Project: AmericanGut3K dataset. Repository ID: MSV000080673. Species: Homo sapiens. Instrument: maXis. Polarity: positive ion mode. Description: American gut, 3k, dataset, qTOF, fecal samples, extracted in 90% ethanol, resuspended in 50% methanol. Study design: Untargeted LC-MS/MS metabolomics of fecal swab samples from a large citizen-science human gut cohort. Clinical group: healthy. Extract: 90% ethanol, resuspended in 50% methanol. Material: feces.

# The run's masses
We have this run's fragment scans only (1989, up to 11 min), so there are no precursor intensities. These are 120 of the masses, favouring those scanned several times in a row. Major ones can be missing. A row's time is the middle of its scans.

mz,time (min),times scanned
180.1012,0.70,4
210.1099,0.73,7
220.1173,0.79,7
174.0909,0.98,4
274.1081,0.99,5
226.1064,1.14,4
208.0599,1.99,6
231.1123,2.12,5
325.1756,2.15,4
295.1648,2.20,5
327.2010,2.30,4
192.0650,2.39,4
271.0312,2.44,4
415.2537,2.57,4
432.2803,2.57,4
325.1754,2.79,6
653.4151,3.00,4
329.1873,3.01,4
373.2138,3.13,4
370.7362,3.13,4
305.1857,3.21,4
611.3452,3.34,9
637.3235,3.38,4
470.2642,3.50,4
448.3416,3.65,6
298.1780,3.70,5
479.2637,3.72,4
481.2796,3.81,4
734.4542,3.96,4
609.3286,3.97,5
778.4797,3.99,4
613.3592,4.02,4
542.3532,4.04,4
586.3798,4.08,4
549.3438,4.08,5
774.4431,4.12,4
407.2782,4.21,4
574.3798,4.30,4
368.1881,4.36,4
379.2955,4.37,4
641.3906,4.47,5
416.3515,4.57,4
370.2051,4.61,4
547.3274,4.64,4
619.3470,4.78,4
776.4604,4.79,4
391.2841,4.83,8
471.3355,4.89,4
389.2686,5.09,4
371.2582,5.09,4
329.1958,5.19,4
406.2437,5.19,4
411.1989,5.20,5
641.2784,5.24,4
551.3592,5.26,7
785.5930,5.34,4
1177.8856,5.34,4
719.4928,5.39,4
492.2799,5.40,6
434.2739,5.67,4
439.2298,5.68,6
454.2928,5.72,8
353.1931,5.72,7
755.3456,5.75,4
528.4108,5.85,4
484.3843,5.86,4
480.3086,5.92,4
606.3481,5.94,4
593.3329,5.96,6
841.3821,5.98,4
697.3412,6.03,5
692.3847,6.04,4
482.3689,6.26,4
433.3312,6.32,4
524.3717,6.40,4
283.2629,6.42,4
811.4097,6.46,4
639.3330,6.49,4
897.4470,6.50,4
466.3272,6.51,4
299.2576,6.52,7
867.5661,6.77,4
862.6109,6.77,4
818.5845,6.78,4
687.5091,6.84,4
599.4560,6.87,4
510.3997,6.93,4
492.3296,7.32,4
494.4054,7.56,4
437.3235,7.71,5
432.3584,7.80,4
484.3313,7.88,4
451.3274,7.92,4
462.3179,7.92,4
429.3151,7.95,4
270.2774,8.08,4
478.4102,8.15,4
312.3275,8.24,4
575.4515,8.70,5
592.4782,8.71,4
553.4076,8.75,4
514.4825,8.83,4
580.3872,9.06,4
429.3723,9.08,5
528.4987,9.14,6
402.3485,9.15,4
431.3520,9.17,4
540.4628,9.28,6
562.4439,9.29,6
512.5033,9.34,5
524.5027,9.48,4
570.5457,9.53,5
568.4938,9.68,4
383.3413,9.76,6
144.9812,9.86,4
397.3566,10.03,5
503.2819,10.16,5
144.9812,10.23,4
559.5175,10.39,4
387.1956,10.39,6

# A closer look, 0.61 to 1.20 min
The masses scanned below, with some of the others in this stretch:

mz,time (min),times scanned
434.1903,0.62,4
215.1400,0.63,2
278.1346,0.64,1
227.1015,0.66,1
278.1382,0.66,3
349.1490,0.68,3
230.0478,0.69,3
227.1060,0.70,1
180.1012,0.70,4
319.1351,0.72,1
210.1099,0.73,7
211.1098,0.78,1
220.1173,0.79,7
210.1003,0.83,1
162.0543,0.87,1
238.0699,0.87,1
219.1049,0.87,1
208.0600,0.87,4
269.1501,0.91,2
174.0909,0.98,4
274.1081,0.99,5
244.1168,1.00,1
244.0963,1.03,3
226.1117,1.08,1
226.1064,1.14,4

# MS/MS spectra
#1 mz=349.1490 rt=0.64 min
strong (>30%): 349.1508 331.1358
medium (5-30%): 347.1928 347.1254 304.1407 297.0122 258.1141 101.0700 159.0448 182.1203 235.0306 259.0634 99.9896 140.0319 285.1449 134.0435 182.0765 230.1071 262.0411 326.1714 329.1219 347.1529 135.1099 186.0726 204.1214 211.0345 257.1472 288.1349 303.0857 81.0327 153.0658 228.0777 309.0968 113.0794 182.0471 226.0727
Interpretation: Neutral losses: H2O to 331.1358. Fragments with one fitting formula: 101.0700 C4H9N2O+.

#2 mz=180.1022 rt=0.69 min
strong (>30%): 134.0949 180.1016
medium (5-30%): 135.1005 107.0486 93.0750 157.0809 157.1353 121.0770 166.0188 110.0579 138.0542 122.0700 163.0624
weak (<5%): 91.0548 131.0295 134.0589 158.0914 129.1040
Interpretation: C10H14NO2+; most likely C10H13NO2 as [M+H]+. No structure assigned. Confidence 0.92.
Structure candidates for C10H13NO2 [M+H]+, most likely first:
- CC(N)(Cc1ccccc1)C(=O)O (0.15)
- N-Methylphenylalanine, CNC(Cc1ccccc1)C(=O)O (0.06)
- 2-(2,5-dimethyl-4-pyridinyl)propanoic acid, Cc1cc(C(C)C(=O)O)c(C)cn1 (0.03)
- something else (0.76)
Peak formulas, by exact mass:
- 91.0548 C7H7+ (loss of C3H7NO2)
- 107.0486 C7H7O+ (loss of C3H7NO)
- 134.0589 C8H8NO+ (loss of C2H6O)
- 134.0949 C9H12N+ (loss of CH2O2)
- 138.0542 C7H8NO2+ (loss of C3H6)
- 180.1016 C10H14NO2+ precursor

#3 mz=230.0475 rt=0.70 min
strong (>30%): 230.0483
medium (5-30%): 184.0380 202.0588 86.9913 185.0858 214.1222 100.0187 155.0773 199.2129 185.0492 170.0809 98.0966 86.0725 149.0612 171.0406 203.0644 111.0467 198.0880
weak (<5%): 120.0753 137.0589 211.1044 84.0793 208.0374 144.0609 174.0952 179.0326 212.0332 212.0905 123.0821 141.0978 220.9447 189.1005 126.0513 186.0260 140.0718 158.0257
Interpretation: Ion formula probably C9H12NO4S+. The call may need more than this one scan.

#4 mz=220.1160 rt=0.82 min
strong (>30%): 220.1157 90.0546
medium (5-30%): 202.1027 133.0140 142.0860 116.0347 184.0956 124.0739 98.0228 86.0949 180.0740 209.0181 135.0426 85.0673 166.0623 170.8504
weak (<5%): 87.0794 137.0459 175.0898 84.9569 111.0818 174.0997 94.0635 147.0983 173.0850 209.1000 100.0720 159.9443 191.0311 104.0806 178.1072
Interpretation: Fragments with one fitting formula: 142.0860 C7H12NO2+, 104.0806 C3H10N3O+, 90.0546 C3H8NO2+.

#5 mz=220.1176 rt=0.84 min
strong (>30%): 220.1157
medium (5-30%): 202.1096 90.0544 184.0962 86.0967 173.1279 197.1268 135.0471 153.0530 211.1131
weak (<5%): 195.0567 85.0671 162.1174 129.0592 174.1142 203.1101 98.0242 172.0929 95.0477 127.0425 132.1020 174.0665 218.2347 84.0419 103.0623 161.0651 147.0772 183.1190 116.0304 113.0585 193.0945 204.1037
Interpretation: Ion formula C9H18NO5+; adduct and structure open.

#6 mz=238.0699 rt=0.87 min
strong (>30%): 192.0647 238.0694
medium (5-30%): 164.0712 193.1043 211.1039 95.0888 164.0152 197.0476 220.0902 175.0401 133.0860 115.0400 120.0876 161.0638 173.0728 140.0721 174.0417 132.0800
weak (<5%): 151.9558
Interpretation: Neutral losses: CH2O2 to 192.0647. Fragments with one fitting formula: 132.0800 C9H10N+. Formula candidates: C11H12NO5+, score 0.18.

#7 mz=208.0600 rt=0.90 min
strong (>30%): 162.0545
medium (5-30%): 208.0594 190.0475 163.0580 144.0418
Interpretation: C10H10NO4+; most likely C10H9NO4 as [M+H]+. No structure assigned. A better scan would help confirm this. Confidence 0.91.
Structure candidates for C10H9NO4 [M+H]+, most likely first:
- 2-(6-hydroxy-2-oxo-1,3-dihydroindol-3-yl)acetic acid, O=C(O)CC1C(=O)Nc2cc(O)ccc21 (0.07)
- 2-(7-hydroxy-2-oxo-1,3-dihydroindol-3-yl)acetic acid, O=C(O)CC1C(=O)Nc2c(O)cccc21 (0.06)
- 2-(5-hydroxy-2-oxo-1,3-dihydroindol-3-yl)acetic acid, O=C(O)CC1C(=O)Nc2ccc(O)cc21 (in silico) (0.04)
- something else (0.83)
Peak formulas, by exact mass:
- 162.0545 C9H8NO2+ (loss of CH2O2)
- 208.0594 C10H10NO4+ precursor

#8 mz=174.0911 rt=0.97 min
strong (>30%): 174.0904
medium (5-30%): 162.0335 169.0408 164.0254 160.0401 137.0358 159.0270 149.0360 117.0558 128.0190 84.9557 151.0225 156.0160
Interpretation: Ion formula probably C11H12NO+.

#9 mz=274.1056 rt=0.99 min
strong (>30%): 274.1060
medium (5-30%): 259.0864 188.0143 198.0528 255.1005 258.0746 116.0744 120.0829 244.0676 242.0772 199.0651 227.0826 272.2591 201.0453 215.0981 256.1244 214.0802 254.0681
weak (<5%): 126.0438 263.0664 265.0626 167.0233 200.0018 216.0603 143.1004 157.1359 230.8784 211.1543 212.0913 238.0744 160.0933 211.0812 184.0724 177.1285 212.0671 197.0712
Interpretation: Ion formula probably C13H17NNaO4+. This ion alone may not settle the call.

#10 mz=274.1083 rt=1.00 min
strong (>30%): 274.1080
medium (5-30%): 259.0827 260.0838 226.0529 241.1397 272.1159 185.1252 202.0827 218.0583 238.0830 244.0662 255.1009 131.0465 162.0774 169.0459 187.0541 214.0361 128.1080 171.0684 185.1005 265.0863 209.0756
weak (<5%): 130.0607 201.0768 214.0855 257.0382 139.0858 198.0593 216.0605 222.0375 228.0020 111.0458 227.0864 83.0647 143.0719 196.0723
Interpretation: Neutral losses: C2H4O2 to 214.0855.

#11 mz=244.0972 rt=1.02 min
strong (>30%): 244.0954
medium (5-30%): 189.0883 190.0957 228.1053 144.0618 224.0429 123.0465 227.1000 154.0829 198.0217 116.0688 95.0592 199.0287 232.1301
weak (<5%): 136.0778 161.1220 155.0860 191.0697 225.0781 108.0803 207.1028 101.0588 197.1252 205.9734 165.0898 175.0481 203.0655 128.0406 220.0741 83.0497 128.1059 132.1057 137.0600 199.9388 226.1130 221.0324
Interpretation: Ion formula probably C14H14NO3+.

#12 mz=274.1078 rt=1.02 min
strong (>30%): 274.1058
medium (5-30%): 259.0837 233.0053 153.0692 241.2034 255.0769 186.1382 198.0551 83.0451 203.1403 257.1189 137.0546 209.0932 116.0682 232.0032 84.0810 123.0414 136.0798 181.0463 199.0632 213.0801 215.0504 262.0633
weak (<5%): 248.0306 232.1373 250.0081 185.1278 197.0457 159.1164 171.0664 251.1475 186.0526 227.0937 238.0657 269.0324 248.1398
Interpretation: Ion formula probably C15H16NO4+.

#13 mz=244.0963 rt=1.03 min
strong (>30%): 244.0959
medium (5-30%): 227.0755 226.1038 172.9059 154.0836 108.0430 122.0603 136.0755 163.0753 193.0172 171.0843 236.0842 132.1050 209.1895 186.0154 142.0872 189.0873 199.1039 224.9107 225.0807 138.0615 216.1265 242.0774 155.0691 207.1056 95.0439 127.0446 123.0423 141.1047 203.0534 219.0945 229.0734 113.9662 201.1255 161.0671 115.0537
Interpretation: Neutral losses: C5H7NO3 to 115.0537. Fragments with one fitting formula: 136.0755 C8H10NO+, 122.0603 C7H8NO+, 115.0537 C9H7+. Commonly read as 136.0755 (tyrosine immonium), though other structures fit.

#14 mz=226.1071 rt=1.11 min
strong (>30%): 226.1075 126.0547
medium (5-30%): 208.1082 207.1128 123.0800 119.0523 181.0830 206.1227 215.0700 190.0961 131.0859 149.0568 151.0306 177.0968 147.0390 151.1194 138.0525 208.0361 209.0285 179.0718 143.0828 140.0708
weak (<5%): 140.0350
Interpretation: Ion formula probably C11H16NO4+.

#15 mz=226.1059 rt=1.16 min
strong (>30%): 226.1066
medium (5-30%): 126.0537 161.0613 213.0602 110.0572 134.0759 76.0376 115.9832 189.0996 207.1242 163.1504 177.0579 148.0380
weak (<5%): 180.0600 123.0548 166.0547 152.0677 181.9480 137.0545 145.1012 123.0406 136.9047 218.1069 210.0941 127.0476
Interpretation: Ion formula probably C11H16NO4+. A better scan would help confirm this.

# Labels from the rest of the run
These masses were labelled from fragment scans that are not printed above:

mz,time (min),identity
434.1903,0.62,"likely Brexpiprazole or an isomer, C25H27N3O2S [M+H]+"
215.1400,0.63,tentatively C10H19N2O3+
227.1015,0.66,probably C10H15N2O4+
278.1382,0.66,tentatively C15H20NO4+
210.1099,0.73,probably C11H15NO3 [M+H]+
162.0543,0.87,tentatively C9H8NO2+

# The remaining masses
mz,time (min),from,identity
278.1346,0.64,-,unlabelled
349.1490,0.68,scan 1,unlabelled
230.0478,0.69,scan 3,tentatively C9H12NO4S+
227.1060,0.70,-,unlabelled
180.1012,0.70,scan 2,probably C10H13NO2 [M+H]+
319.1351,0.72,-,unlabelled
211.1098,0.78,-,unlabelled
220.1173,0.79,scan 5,probably C9H18NO5+
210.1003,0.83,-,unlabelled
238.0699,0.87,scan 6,unlabelled
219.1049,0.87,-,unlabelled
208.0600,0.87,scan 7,probably C10H9NO4 [M+H]+
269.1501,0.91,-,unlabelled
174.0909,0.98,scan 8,tentatively C11H12NO+
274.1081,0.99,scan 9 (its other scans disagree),tentatively C13H17NNaO4+
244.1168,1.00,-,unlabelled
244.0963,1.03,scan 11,tentatively C14H14NO3+
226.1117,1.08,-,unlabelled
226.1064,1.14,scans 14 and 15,tentatively C11H16NO4+